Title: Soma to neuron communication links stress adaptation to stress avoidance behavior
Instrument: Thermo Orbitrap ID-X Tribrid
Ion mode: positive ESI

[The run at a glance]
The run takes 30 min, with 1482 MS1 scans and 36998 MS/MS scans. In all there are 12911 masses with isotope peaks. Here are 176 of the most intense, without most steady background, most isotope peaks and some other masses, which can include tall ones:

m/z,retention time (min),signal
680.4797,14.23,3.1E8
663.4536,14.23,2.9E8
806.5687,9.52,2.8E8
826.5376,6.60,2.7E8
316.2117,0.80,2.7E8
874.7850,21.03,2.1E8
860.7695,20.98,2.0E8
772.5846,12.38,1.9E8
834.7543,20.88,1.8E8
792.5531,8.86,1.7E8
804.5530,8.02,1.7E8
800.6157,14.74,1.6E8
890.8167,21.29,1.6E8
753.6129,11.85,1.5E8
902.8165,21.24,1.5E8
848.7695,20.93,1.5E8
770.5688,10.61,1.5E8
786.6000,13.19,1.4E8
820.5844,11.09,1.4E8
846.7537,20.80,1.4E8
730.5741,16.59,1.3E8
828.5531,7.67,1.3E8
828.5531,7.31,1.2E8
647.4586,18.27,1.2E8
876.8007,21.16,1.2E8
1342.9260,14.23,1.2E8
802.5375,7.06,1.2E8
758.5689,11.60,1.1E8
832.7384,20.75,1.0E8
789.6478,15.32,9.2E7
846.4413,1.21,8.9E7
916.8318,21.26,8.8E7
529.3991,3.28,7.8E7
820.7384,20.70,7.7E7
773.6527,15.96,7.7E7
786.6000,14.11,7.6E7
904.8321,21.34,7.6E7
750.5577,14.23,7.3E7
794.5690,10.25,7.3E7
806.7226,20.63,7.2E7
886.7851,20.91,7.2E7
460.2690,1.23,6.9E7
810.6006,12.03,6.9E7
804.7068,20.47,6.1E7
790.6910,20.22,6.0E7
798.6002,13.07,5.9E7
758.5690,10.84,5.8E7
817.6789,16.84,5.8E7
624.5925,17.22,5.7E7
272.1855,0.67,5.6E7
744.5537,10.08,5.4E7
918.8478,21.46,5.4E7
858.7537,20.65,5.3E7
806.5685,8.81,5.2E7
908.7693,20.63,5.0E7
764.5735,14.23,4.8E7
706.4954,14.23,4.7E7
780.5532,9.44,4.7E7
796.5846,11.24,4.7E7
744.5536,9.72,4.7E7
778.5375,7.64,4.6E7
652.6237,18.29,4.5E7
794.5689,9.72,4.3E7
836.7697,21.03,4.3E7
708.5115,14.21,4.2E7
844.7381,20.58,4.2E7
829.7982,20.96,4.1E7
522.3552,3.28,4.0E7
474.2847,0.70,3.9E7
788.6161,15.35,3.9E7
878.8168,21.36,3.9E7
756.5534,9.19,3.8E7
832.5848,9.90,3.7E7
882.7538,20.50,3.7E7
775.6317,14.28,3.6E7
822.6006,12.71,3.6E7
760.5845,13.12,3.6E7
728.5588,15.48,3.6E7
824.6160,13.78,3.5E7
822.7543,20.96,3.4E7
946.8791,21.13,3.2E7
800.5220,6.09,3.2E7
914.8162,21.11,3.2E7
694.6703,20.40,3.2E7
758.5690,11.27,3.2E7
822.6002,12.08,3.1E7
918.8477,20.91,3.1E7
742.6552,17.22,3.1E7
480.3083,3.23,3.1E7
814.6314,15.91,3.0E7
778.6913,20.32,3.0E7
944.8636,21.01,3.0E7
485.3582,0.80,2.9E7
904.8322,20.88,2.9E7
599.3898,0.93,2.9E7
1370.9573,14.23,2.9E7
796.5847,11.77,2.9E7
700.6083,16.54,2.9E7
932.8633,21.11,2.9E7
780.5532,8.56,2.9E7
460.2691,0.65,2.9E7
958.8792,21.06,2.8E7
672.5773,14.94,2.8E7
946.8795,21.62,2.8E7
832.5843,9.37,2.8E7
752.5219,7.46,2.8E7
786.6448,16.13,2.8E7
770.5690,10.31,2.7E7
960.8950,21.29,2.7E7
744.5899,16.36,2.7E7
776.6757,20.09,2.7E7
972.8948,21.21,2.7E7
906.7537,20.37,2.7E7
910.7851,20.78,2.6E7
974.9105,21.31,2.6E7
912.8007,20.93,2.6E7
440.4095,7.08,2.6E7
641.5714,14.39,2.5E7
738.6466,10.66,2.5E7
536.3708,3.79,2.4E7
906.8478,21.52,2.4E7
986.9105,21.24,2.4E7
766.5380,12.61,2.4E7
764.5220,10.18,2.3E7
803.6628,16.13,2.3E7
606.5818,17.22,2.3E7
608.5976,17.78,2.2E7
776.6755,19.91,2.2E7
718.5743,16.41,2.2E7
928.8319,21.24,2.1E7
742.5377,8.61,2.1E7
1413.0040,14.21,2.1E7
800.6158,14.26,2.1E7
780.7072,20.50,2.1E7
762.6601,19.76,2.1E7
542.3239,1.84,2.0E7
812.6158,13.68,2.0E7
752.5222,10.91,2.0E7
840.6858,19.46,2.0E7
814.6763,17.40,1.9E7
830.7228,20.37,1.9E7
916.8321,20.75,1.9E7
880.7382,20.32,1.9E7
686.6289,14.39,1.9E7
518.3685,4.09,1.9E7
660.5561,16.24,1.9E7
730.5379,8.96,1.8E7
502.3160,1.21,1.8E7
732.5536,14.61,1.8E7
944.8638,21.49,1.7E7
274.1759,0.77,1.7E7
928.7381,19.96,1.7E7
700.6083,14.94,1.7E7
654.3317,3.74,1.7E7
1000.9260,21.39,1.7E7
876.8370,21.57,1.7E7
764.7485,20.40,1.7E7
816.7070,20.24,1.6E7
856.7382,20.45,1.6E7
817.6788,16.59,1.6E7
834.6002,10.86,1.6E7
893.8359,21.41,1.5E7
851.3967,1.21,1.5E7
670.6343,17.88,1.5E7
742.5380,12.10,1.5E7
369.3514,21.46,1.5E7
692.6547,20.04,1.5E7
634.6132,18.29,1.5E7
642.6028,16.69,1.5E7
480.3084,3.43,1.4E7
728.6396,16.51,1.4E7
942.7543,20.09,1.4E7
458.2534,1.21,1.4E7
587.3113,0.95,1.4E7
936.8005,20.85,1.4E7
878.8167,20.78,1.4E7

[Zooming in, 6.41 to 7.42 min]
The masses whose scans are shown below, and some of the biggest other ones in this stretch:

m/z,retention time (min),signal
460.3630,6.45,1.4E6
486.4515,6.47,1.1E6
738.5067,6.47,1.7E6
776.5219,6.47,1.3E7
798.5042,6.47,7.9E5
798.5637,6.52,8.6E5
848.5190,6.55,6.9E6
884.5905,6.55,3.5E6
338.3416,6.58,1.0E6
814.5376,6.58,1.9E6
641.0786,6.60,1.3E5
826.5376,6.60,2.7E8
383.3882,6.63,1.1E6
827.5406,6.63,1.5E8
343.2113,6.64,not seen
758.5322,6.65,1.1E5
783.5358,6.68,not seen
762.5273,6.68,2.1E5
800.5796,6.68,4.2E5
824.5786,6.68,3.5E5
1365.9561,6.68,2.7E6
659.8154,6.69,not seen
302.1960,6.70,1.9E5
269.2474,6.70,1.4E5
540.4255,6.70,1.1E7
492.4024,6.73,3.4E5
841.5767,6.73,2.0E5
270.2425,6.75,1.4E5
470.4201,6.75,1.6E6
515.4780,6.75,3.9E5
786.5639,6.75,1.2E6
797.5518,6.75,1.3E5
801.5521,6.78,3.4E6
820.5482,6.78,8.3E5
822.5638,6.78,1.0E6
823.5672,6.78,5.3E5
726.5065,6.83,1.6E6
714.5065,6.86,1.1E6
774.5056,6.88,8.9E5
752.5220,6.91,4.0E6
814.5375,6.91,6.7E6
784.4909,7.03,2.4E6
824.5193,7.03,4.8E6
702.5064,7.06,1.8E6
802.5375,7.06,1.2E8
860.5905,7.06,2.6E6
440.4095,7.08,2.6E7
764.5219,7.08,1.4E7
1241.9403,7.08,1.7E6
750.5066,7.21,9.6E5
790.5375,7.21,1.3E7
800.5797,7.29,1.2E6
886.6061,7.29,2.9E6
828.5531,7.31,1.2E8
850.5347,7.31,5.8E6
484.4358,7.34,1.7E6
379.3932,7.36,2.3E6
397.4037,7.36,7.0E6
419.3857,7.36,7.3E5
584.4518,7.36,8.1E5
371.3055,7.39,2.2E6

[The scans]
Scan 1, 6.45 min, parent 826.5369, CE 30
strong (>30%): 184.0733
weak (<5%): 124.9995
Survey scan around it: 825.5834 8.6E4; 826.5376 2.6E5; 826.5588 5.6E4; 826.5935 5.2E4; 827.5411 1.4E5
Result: [M+H]+ of PC 40:10, C48H76NO8P.
Peaks:
  184.0733 C5H15NO4P+

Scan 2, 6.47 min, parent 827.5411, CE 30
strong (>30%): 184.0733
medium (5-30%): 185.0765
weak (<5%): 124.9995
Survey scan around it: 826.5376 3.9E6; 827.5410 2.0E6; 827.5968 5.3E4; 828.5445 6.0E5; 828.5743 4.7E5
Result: [M+H]+ of PC 40:10, C48H76NO8P. What was isolated is the M+1 isotope of that ion.

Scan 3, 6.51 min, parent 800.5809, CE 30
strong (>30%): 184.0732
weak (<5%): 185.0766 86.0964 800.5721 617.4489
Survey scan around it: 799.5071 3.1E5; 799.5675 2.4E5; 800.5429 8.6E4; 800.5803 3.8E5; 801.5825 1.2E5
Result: Best ion formula, uncertain: C44H83NO9P+. Class: Glycerophospholipids.
Peaks:
  184.0732 C5H15NO4P+
  800.5721 C44H83NO9P+ (precursor)

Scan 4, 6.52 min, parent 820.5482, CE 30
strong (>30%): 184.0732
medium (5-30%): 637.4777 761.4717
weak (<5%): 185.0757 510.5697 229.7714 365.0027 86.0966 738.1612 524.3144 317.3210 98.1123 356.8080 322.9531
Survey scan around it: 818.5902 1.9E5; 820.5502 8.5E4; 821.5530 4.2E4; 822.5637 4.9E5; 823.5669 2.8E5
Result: Probably PC 38:7;O, C46H78NO9P, as [M+H]+.
Peaks:
  184.0732 C5H15NO4P+
  637.4777 C34H70O8P+ (loss of C12H9NO)
  761.4717 C43H70O9P+ (loss of C3H9N)

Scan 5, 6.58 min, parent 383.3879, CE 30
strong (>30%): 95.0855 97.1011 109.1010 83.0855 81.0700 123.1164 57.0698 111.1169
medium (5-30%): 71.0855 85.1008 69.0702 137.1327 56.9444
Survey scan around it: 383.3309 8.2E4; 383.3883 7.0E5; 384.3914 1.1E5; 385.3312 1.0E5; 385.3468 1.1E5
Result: C25H51O2+; most likely C25H50O2 as [M+H]+. No structure assigned.
Peaks:
  57.0698 C4H9+
  69.0702 C5H9+
  71.0855 C5H11+
  81.0700 C6H9+
  83.0855 C6H11+
  85.1008 C6H13+
  95.0855 C7H11+
  97.1011 C7H13+
  109.1010 C8H13+
  111.1169 C8H15+
  123.1164 C9H15+
  137.1327 C10H17+

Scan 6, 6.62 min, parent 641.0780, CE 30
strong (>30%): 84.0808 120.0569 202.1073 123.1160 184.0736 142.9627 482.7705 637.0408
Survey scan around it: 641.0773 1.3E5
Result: Ion C23H27FKN4O10S2+; neutral C23H27FN4O10S2, RDBE 12; structure open.
Peaks:
  84.0808 C5H10N+
  120.0569 C3H7FN3O+
  123.1160 C9H15+
  202.1073 C9H16NO4+

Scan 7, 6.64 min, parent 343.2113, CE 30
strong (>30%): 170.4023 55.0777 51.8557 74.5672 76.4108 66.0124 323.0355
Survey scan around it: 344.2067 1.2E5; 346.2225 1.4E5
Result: Best ion formula, uncertain: C18H31O6+. Another ion of the same compound would help confirm this. Some main peaks are unassigned, so the spectrum may be mixed.

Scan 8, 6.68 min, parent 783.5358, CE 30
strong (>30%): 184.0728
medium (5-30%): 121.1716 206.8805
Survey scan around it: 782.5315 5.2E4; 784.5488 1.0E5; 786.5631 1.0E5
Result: Best ion formula, uncertain: C43H77NO9P+.

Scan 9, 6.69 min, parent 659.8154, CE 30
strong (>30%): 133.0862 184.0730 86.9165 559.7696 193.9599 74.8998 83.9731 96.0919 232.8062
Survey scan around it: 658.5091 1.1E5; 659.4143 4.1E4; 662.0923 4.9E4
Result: Likely inorganic or metal-containing ion.

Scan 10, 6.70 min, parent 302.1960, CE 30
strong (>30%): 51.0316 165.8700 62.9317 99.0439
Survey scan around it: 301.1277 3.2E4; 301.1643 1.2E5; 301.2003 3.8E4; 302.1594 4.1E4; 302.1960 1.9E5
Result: Best ion formula, uncertain: C15H28NO5+. This scan alone may not settle the call. Some main peaks are unassigned, so the spectrum may be mixed.

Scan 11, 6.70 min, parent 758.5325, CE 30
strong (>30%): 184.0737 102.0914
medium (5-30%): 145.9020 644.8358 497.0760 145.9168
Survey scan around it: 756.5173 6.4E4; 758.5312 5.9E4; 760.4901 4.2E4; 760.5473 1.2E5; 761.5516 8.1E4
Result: Best ion formula, uncertain: C41H77NO9P+.
Peaks:
  102.0914 C5H12NO+
  184.0737 C5H15NO4P+

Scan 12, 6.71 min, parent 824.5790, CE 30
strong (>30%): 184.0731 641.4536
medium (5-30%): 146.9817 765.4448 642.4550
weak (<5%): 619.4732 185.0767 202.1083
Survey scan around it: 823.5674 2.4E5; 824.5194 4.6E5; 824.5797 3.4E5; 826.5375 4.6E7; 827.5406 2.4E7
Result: Probably PC 38:5;O, C46H82NO9P, as [M+H]+. The spectrum may be mixed.
Peaks:
  184.0731 C5H15NO4P+
  641.4536 C36H66O7P+ (loss of C10H17NO2)

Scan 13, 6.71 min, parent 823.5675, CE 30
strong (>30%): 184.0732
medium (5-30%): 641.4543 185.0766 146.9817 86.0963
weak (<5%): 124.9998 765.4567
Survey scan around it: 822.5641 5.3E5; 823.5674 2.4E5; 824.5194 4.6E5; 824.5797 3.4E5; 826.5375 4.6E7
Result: Probably PC 38:6;O, C46H80NO9P, as [M+H]+. What was isolated is the M+1 isotope of that ion.

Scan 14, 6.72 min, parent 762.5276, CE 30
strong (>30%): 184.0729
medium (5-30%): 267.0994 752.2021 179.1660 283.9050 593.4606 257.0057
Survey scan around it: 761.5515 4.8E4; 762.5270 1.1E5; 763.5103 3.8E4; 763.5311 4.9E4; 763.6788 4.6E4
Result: Best ion formula, uncertain: C40H77NO10P+.
Peaks:
  184.0729 C5H15NO4P+
  257.0057 C6H10O9P+
  267.0994 C10H20O6P+

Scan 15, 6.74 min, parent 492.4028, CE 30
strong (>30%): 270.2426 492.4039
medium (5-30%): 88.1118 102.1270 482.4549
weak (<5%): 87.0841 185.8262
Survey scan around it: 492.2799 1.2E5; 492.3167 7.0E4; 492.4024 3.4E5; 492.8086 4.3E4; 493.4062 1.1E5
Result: C28H55NNaO4+; most likely C28H55NO4 as [M+Na]+. No structure assigned. Class: Fatty Acyls. Another ion of the same compound would help confirm this.
Peaks:
  88.1118 C5H14N+
  102.1270 C6H16N+
  270.2426 C16H32NO2+
  492.4039 C28H55NNaO4+ (precursor)

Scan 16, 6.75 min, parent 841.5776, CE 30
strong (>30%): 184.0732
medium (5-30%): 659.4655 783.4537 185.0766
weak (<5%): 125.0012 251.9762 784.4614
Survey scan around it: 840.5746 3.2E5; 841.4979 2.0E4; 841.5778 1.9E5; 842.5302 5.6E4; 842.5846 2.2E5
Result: Best ion formula, uncertain: C46H83NO10P+. What was isolated is the M+1 isotope of that ion.

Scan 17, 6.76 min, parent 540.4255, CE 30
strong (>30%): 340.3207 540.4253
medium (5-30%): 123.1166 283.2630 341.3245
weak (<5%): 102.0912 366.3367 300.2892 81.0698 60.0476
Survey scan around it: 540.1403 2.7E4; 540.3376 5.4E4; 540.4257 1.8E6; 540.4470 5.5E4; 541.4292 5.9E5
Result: Composition C31H58NO6+; not identified further. Class: Fatty Acyls.
Peaks:
  102.0912 C5H12NO+
  123.1166 C9H15+
  283.2630 C18H35O2+
  340.3207 C21H42NO2+
  366.3367 C23H44NO2+ (loss of C8H14O4)
  540.4253 C31H58NO6+ (precursor)

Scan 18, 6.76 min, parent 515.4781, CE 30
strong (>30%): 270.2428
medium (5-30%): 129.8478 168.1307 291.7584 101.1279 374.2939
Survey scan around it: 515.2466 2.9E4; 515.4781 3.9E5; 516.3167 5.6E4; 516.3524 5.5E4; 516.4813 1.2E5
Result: Tentative formulas, best first: C30H63N2O4+, score 0.43. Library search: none.

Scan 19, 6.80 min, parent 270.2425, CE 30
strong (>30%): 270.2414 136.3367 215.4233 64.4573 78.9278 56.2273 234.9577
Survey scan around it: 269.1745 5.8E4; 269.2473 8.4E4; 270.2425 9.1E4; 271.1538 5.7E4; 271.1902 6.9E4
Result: Composition C16H32NO2+; not identified further. Another ion of the same compound would help confirm this. Some main peaks are unassigned, so the spectrum may be mixed.

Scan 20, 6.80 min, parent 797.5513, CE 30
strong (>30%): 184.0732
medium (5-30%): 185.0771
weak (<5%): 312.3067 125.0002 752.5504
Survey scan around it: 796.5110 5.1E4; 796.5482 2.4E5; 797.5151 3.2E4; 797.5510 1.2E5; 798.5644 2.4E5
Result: Probably PC 36:5;O, C44H78NO9P, as [M+H]+. What was isolated is the M+1 isotope of that ion.

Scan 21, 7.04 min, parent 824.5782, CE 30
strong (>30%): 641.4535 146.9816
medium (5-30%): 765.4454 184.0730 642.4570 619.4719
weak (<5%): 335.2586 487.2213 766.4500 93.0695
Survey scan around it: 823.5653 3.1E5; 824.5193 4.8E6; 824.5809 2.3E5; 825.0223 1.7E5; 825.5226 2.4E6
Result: Probably PC 38:5;O, C46H82NO9P, as [M+H]+. This scan alone may not settle the call. The spectrum may be mixed.
Peaks:
  184.0730 C5H15NO4P+
  641.4535 C36H66O7P+ (loss of C10H17NO2)

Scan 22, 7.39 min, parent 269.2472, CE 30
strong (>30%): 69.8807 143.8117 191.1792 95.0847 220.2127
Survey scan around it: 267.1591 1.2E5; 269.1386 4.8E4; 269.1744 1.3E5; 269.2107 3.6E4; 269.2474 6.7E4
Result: Composition C17H33O2+; not identified further. This scan alone may not settle the call. Some main peaks are unassigned, so the spectrum may be mixed. The spectrum may be mixed.

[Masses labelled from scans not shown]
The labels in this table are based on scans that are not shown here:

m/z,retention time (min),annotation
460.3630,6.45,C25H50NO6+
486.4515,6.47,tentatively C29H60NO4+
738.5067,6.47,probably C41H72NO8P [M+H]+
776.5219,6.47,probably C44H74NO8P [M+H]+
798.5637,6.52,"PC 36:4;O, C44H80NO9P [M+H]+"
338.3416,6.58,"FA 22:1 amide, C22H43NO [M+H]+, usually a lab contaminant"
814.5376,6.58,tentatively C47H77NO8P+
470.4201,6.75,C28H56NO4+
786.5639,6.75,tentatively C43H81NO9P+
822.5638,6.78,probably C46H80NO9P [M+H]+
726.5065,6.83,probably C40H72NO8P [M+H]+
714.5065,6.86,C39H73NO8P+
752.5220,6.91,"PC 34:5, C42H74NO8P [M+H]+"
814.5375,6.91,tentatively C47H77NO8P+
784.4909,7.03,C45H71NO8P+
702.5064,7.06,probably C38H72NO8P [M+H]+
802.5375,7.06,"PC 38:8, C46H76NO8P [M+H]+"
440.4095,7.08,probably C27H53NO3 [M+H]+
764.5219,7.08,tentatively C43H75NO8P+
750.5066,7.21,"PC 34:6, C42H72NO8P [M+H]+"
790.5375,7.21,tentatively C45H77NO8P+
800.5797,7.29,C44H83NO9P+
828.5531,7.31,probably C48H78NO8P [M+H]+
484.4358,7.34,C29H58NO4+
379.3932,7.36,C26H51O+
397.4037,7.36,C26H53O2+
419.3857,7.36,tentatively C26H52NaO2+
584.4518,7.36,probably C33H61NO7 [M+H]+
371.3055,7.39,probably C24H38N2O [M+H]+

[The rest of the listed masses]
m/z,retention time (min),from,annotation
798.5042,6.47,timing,probably [M+Na]+ of the molecule that gives 776.5219 (C44H74NO8P)
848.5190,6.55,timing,probably [M+Na]+ of the molecule that gives 826.5376 (PC 40:10)
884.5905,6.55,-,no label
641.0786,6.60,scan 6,C23H27FKN4O10S2+
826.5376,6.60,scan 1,"PC 40:10, C48H76NO8P [M+H]+"
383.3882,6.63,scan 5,probably C25H50O2 [M+H]+
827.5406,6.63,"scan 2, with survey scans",probably an isotope peak of 826.5376
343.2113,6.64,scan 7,"tentatively C18H31O6+ (the spectrum may be mixed) (not in the survey scan, so doubtful)"
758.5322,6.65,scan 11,tentatively C41H77NO9P+
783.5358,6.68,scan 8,"perhaps an isotope peak of C43H77NO9P+ (not in the survey scan, so doubtful)"
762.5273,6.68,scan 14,tentatively C40H77NO10P+
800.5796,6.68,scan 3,tentatively C44H83NO9P+
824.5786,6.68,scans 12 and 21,"likely PC 38:5;O, C46H82NO9P [M+H]+ (the spectrum may be mixed)"
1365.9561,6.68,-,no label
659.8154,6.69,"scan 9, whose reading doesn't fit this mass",no label
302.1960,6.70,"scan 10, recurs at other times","tentatively C15H28NO5+ (the spectrum may be mixed) (perhaps background, or a peak's tail)"
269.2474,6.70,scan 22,probably C17H33O2+ (the spectrum may be mixed)
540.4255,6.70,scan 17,C31H58NO6+
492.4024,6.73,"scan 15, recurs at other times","probably C28H55NO4 [M+Na]+ (perhaps background, or a peak's tail)"
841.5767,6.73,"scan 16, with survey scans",probably an isotope peak of 840.5712
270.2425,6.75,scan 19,probably C16H32NO2+ (the spectrum may be mixed)
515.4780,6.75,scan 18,no label
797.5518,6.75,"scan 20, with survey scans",probably an isotope peak of 796.5477
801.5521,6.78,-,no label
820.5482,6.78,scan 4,"likely PC 38:7;O, C46H78NO9P [M+H]+"
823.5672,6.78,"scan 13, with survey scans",probably an isotope peak of 822.5638
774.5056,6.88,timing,probably [M+Na]+ of the molecule that gives 752.5220 (PC 34:5)
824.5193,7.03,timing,probably [M+Na]+ of the molecule that gives 802.5375 (PC 38:8)
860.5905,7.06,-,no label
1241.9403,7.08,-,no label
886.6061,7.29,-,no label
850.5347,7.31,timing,probably [M+Na]+ of the molecule that gives 828.5531 (C48H78NO8P)

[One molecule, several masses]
- At 6.47 min, 2 masses probably come from one molecule, C44H74NO8P: 776.5219 [M+H]+ and 798.5042 [M+Na]+.
- At 6.60 min, 2 masses probably come from one molecule, PC 40:10 (C48H76NO8P): 826.5376 [M+H]+ and 848.5190 [M+Na]+.
- At 6.91 min, 2 masses probably come from one molecule, PC 34:5 (C42H74NO8P): 752.5220 [M+H]+ and 774.5056 [M+Na]+.
- At 7.06 min, 2 masses probably come from one molecule, PC 38:8 (C46H76NO8P): 802.5375 [M+H]+ and 824.5193 [M+Na]+.
- At 7.31 min, 2 masses probably come from one molecule, C48H78NO8P: 828.5531 [M+H]+ and 850.5347 [M+Na]+.